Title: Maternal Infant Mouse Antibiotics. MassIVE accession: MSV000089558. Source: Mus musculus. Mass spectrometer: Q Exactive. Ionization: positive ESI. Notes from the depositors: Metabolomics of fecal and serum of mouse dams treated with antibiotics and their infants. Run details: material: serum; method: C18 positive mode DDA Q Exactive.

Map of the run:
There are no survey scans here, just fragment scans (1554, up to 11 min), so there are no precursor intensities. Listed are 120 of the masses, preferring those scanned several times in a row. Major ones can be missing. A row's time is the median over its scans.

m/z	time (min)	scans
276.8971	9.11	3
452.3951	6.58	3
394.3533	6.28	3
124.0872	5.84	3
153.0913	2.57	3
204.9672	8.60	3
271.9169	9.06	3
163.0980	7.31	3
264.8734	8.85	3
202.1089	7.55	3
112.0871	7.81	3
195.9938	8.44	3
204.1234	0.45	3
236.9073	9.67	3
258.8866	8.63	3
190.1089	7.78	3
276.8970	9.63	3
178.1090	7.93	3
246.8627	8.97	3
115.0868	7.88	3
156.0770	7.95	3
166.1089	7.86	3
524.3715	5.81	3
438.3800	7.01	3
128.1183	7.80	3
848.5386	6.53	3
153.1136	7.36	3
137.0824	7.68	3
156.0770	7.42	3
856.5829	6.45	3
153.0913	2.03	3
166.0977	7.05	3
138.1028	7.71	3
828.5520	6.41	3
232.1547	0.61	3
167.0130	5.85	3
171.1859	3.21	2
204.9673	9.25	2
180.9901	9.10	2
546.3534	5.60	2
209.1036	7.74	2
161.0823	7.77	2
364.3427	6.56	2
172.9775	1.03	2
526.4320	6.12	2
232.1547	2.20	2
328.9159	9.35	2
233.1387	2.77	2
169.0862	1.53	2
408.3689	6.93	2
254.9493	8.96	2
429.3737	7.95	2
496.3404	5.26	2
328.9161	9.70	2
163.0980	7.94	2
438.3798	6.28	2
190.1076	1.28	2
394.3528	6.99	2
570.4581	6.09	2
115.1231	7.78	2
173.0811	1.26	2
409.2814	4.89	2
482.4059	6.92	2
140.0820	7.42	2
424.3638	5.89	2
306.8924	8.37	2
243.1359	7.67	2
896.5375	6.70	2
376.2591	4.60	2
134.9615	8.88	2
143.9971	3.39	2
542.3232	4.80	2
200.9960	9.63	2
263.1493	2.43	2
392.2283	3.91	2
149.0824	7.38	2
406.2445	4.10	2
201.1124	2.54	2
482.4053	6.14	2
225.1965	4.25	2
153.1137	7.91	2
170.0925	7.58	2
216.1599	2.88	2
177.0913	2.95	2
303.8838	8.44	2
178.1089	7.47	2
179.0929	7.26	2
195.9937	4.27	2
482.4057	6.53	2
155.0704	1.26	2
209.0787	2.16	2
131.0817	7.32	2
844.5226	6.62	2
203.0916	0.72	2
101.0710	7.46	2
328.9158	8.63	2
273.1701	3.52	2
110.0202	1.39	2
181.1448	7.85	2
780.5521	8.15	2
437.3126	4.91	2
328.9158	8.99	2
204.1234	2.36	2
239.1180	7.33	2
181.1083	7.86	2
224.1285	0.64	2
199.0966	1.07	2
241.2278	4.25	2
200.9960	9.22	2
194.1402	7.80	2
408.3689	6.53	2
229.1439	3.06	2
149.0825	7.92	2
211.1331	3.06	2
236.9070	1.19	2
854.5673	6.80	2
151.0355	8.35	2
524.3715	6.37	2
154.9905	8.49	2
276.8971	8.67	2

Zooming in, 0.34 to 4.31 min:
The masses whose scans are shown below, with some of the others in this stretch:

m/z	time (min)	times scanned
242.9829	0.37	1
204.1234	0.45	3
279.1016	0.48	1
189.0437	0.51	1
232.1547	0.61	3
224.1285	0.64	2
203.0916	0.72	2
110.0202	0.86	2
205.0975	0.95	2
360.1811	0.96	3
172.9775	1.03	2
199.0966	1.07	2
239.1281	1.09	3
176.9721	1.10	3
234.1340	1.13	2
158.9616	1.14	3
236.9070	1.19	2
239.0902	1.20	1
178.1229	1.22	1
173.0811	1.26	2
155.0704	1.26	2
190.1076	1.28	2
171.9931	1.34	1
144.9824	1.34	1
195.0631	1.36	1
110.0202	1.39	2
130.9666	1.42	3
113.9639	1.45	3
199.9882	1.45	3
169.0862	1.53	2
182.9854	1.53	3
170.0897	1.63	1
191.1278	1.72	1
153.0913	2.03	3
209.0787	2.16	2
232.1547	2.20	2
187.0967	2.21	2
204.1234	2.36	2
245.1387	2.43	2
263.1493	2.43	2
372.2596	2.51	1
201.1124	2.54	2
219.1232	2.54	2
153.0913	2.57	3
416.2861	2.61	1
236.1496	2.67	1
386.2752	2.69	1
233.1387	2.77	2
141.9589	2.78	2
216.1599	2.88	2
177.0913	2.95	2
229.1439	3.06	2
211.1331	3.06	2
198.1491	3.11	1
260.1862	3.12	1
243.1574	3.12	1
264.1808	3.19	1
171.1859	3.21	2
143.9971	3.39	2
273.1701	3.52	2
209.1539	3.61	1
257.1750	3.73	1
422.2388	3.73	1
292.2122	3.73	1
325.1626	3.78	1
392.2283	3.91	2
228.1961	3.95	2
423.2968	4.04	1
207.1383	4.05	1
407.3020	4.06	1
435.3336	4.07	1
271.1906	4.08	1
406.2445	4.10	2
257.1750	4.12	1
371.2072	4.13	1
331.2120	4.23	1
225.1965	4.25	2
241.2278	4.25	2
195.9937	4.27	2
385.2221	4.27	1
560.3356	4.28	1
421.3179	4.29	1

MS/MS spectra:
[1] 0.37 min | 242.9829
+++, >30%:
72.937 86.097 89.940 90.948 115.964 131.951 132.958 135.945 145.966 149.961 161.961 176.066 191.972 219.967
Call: Likely inorganic or metal-containing ion.

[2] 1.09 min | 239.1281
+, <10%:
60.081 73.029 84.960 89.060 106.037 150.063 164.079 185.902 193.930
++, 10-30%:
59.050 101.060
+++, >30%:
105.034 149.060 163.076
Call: C13H19O4+; most likely C13H18O4 as [M+H]+. No structure assigned.
Fragment ions:
- 59.050: C3H7O+
- 73.029: C3H5O2+
- 89.060: C4H9O2+
- 101.060: C5H9O2+
- 105.034: C7H5O+
- 149.060: C9H9O2+ loss of C4H10O2
- 163.076: C10H11O2+ loss of C3H8O2

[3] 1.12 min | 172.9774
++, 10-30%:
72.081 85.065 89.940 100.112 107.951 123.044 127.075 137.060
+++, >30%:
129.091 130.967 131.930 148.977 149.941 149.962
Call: Likely inorganic or metal-containing ion.

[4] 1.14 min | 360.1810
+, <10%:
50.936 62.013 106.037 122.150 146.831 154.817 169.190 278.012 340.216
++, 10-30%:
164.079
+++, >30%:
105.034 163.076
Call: [M+NH4]+ of C20H22O5; best candidate, uncertain: Di(propylene glycol) dibenzoate, CC(COCC(C)OC(=O)c1ccccc1)OC(=O)c1ccccc1. Likely class: Benzene and substituted derivatives.
Fragment ions:
- 105.034: C7H5O+
- 163.076: C10H11O2+
Candidates for C20H22O5 [M+NH4]+, with the chance of each:
- Di(propylene glycol) dibenzoate, CC(COCC(C)OC(=O)c1ccccc1)OC(=O)c1ccccc1: 0.63
- 2-(2-benzoyloxypropoxy)propyl benzoate, CC(COC(=O)c1ccccc1)OCC(C)OC(=O)c1ccccc1: 0.14
- 2-(1-benzoyloxypropan-2-yloxy)propyl benzoate, CC(COC(=O)c1ccccc1)OC(C)COC(=O)c1ccccc1: 0.06
- 3-(3-benzoyloxypropoxy)propyl benzoate, O=C(OCCCOCCCOC(=O)c1ccccc1)c1ccccc1: 0.04
- none of these: 0.13

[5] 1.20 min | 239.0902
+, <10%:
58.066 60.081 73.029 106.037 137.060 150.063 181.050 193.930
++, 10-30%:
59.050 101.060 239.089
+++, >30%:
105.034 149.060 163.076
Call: Composition C15H12NO2+; not identified further. What was isolated is the M+1 isotope of that ion.

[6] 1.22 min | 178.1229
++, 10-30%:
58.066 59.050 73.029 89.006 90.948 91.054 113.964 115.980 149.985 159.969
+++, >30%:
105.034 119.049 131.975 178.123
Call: Ion formula probably C11H16NO+.

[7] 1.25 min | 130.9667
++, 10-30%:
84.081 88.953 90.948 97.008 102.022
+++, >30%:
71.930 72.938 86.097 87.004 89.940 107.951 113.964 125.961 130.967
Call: Probably not a sample metabolite as such: iron adduct ion, FeC2H5NO2+.

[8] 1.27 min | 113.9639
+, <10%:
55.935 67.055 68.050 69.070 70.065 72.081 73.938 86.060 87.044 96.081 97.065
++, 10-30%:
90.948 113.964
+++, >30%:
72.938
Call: Probably not a sample metabolite as such: iron adduct ion, FeC2H4NO+.

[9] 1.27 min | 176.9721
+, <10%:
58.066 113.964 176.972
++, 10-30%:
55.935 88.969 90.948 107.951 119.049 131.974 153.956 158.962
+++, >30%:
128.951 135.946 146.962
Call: Likely inorganic or metal-containing ion.

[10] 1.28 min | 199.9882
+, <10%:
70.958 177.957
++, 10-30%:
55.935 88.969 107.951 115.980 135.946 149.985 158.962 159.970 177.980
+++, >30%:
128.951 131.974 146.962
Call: Likely inorganic or metal-containing ion.

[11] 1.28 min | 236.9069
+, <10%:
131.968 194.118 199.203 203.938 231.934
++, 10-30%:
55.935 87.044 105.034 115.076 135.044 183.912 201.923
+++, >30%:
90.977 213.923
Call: Likely inorganic or metal-containing ion.

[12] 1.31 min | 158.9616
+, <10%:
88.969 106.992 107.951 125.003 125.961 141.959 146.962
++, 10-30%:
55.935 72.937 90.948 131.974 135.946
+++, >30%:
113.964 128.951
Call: Likely salt cluster ion.

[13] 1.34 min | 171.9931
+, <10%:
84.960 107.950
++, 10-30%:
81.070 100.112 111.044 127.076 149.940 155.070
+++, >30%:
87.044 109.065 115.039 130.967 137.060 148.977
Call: Probably not a sample metabolite as such: iron adduct ion, FeC4H8N2O2+. A better scan would help confirm this.

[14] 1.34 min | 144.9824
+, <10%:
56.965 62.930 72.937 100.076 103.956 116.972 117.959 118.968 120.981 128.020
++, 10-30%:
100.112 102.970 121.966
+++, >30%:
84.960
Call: Likely inorganic or metal-containing ion.

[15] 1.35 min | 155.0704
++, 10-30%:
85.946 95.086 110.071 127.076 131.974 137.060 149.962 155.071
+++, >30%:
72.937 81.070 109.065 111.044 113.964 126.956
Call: Composition C8H11O3+; not identified further. A better scan would help confirm this.
Fragment ions:
- 81.070: C6H9+ loss of C2H2O3
- 109.065: C7H9O+ loss of CH2O2
- 111.044: C6H7O2+ loss of C2H4O
- 127.076: C7H11O2+ loss of CO
- 137.060: C8H9O2+ loss of H2O
- 155.071: precursor

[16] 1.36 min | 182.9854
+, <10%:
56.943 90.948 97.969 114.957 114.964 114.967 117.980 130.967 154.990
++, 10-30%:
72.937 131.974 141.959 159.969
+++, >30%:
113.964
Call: Likely inorganic or metal-containing ion.

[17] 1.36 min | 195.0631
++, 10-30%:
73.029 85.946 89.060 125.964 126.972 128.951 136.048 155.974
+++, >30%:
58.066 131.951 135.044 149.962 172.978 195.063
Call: Ion formula probably C8H12NaO4+.

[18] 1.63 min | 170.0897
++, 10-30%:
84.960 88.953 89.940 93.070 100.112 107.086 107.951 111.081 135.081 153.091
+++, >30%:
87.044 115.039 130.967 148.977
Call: Ion formula probably C9H13O3+. What was isolated is the M+1 isotope of that ion.

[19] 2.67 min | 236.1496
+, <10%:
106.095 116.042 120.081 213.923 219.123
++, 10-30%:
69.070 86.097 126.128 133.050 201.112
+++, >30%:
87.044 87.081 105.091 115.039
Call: [M+NH4]+ of C10H18O5; best candidate, uncertain: neopentyl glycol glutarate, CC(C)(CO)COC(=O)CCCC(=O)O.
Fragment ions:
- 69.070: C5H9+
- 87.044: C4H7O2+
- 87.081: C5H11O+
- 105.091: C5H13O2+
- 115.039: C5H7O3+
- 133.050: C5H9O4+
- 201.112: C10H17O4+ loss of H2O + NH3
Candidates for C10H18O5 [M+NH4]+, with the chance of each:
- neopentyl glycol glutarate, CC(C)(CO)COC(=O)CCCC(=O)O: 0.54
- 5-(5-hydroxypentoxy)-5-oxopentanoic acid, O=C(O)CCCC(=O)OCCCCCO: 0.05
- none of these: 0.41

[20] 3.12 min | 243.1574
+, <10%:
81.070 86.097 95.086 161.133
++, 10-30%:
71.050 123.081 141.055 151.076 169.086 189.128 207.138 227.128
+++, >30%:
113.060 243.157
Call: Low-mass fragments fit 169.086 C9H13O3+, 141.055 C7H9O3+, 123.081 C8H11O+, 113.060 C6H9O2+, 95.086 C7H11+, 86.097 C5H12N+, 81.070 C6H9+. Formula: undetermined. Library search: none.

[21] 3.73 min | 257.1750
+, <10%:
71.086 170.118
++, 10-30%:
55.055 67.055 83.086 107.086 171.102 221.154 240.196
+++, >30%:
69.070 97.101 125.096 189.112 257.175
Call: C14H25O4+; most likely C14H24O4 as [M+H]+. No structure assigned.
Fragment ions:
- 55.055: C4H7+
- 67.055: C5H7+
- 69.070: C5H9+
- 71.086: C5H11+
- 83.086: C6H11+
- 97.101: C7H13+
- 107.086: C8H11+
- 125.096: C8H13O+
- 171.102: C9H15O3+ loss of C5H10O
- 189.112: C9H17O4+ loss of C5H8
- 221.154: C14H21O2+ loss of 2 H2O
- 257.175: precursor
Candidates for C14H24O4 [M+H]+, with the chance of each:
- 1,7-dioxacyclohexadecane-8,16-dione, O=C1CCCCCCCC(=O)OCCCCCO1: 0.30
- 3,3-dimethyl-1,5-dioxacyclotetradecane-6,14-dione, CC1(C)COC(=O)CCCCCCCC(=O)OC1: 0.24
- none of these: 0.46

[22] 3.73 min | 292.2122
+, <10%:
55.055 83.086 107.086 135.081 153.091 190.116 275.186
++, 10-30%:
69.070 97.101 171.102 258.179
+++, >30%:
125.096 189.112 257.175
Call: [M+NH4]+ of C14H26O5; best candidate, uncertain: neopentyl glycol azelate, CC(C)(CO)COC(=O)CCCCCCCC(=O)O.
Fragment ions:
- 69.070: C5H9+
- 83.086: C6H11+
- 97.101: C7H13+
- 107.086: C8H11+
- 125.096: C8H13O+
- 189.112: C9H17O4+
- 257.175: C14H25O4+ loss of H2O + NH3
- 275.186: C14H27O5+ loss of NH3
Candidates for C14H26O5 [M+NH4]+, with the chance of each:
- neopentyl glycol azelate, CC(C)(CO)COC(=O)CCCCCCCC(=O)O: 0.54
- 9-(5-hydroxypentoxy)-9-oxononanoic acid, O=C(O)CCCCCCCC(=O)OCCCCCO: 0.04
- none of these: 0.42

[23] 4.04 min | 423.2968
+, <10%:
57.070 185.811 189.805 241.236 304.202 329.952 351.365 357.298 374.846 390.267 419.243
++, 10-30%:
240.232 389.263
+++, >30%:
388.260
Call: Losses from the precursor: H2O + NH3 to 388.260. Candidate ion formulas, none certain: C22H39N4O4+ 0.32. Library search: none.

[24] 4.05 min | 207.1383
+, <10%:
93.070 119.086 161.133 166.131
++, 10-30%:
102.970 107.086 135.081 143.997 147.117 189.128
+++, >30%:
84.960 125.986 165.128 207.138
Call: C13H19O2+; most likely C13H18O2 as [M+H]+. No structure assigned.

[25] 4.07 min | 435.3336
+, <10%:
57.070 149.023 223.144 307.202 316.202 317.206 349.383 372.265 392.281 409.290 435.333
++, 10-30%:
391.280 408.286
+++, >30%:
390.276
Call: Losses from the precursor: C2H7N to 390.276. Candidate ion formulas, none certain: C24H43N4O3+ 0.19. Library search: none.

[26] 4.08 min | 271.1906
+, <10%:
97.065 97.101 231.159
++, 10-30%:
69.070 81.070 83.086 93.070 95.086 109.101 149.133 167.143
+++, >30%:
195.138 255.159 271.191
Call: C15H27O4+; most likely C15H26O4 as [M+H]+. No structure assigned.
Fragment ions:
- 69.070: C5H9+
- 81.070: C6H9+
- 83.086: C6H11+
- 93.070: C7H9+
- 95.086: C7H11+
- 97.065: C6H9O+
- 97.101: C7H13+
- 109.101: C8H13+
- 149.133: C11H17+
- 167.143: C11H19O+
- 195.138: C12H19O2+ loss of C3H8O2
- 231.159: C12H23O4+ loss of C3H4
- 255.159: C14H23O4+ loss of CH4
- 271.191: precursor

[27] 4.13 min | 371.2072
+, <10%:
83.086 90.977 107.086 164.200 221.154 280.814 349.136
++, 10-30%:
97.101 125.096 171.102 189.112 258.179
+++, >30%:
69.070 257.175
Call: Ion formula probably C19H31O7+. Another ion of the same compound would help confirm this.
Fragment ions:
- 69.070: C5H9+
- 83.086: C6H11+
- 97.101: C7H13+
- 107.086: C8H11+
- 125.096: C8H13O+
- 171.102: C9H15O3+
- 189.112: C9H17O4+
- 257.175: C14H25O4+

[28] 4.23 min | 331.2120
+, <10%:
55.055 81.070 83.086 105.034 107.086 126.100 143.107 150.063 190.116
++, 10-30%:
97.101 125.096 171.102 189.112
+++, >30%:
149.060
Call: Ion formula probably C17H31O6+.
Fragment ions:
- 83.086: C6H11+
- 97.101: C7H13+
- 105.034: C7H5O+
- 125.096: C8H13O+
- 143.107: C8H15O2+
- 149.060: C9H9O2+
- 171.102: C9H15O3+
- 189.112: C9H17O4+
Candidates for C17H30O6 [M+H]+, with the chance of each:
- O=C(O)CCCCCCCOC(=O)CCCCCCCC(=O)O (in silico): 0.10
- none of these: 0.90

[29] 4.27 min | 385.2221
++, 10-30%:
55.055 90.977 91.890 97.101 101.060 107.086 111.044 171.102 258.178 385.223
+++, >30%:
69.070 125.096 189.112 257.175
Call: Composition C20H33O7+; not identified further. Another ion of the same compound would help confirm this.
Fragment ions:
- 55.055: C4H7+
- 69.070: C5H9+
- 97.101: C7H13+
- 101.060: C5H9O2+
- 107.086: C8H11+
- 111.044: C6H7O2+
- 125.096: C8H13O+
- 171.102: C9H15O3+
- 189.112: C9H17O4+
- 257.175: C14H25O4+
- 385.223: precursor

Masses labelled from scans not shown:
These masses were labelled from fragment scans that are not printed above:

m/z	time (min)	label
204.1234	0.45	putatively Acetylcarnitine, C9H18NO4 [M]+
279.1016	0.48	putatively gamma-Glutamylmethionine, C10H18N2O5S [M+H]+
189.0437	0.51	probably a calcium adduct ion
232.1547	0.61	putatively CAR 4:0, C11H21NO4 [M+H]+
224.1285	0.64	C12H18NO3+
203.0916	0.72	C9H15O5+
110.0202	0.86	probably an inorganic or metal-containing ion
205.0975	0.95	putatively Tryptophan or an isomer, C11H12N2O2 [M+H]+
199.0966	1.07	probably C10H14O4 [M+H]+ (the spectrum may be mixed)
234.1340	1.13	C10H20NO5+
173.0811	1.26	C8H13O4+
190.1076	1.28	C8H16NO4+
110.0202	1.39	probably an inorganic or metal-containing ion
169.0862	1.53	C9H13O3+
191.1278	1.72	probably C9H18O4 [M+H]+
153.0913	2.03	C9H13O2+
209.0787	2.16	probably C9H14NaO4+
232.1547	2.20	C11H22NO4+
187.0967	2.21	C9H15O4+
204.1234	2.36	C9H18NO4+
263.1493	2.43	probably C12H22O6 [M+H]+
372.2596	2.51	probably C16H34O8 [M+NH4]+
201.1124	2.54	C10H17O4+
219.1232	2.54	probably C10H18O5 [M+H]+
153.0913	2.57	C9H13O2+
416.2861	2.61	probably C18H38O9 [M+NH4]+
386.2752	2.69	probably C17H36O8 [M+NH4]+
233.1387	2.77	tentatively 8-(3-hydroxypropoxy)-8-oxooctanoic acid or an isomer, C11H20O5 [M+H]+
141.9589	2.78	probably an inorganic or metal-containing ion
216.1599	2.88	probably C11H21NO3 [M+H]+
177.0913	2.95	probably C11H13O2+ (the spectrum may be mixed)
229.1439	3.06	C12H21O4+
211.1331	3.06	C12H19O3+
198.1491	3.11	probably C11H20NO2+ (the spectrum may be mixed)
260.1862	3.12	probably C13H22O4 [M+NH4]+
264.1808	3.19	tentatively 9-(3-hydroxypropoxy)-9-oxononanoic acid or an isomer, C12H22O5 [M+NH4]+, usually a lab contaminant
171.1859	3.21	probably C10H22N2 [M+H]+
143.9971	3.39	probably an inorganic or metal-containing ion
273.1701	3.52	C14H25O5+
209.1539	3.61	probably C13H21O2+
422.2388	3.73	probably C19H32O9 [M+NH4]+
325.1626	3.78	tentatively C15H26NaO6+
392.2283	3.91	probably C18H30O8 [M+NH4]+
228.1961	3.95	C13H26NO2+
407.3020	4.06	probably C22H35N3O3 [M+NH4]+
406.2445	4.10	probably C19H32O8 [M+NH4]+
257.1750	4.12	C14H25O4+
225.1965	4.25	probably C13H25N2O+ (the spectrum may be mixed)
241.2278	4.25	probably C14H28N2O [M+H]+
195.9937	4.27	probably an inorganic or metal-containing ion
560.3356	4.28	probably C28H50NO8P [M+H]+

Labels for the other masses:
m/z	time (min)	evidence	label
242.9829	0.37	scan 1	probably an inorganic or metal-containing ion
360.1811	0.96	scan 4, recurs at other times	tentatively Di(propylene glycol) dibenzoate, C20H22O5 [M+NH4]+, usually a lab contaminant (perhaps background, or a peak's tail)
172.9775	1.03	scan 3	probably an inorganic or metal-containing ion
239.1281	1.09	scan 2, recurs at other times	probably C13H18O4 [M+H]+ (perhaps background, or a peak's tail)
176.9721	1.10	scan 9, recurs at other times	probably an inorganic or metal-containing ion (perhaps background, or a peak's tail)
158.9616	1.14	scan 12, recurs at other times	probably a salt cluster ion (perhaps background, or a peak's tail)
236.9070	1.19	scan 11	probably an inorganic or metal-containing ion
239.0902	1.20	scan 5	perhaps an isotope peak of C15H12NO2+
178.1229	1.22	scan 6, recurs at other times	tentatively C11H16NO+ (perhaps background, or a peak's tail)
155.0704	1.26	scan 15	probably C8H11O3+
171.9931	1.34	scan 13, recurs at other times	probably an iron adduct ion (perhaps background, or a peak's tail)
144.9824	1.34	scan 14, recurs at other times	probably an inorganic or metal-containing ion (perhaps background, or a peak's tail)
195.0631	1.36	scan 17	tentatively C8H12NaO4+
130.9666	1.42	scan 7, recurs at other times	probably an iron adduct ion (perhaps background, or a peak's tail)
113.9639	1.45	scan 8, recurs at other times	probably an iron adduct ion (perhaps background, or a peak's tail)
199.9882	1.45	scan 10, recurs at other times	probably an inorganic or metal-containing ion (perhaps background, or a peak's tail)
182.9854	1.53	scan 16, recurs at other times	probably an inorganic or metal-containing ion (perhaps background, or a peak's tail)
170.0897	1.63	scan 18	perhaps an isotope peak of C9H13O3+
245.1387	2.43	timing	probably [M+H-H2O]+ of the molecule that gives 263.1493 (C12H22O6)
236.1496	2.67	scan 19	tentatively neopentyl glycol glutarate, C10H18O5 [M+NH4]+
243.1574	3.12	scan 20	unknown
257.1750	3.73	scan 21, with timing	probably [M+H-H2O]+ of the molecule that gives 292.2122 (tentatively neopentyl glycol azelate), usually a lab contaminant
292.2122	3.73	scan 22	tentatively neopentyl glycol azelate, C14H26O5 [M+NH4]+, usually a lab contaminant
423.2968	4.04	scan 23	unknown
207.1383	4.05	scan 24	probably C13H18O2 [M+H]+
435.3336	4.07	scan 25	unknown
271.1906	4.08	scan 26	probably C15H26O4 [M+H]+
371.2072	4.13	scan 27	tentatively C19H31O7+
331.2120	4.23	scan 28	tentatively C17H31O6+
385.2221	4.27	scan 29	probably C20H33O7+
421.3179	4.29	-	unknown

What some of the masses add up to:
- At 2.43 min, 2 masses probably come from one molecule, C12H22O6: 263.1493 [M+H]+ and 245.1387 [M+H-H2O]+.
- At 3.73 min, 2 masses probably come from one molecule, tentatively neopentyl glycol azelate (C14H26O5), usually a lab contaminant: 292.2122 [M+NH4]+ and 257.1750 [M+H-H2O]+.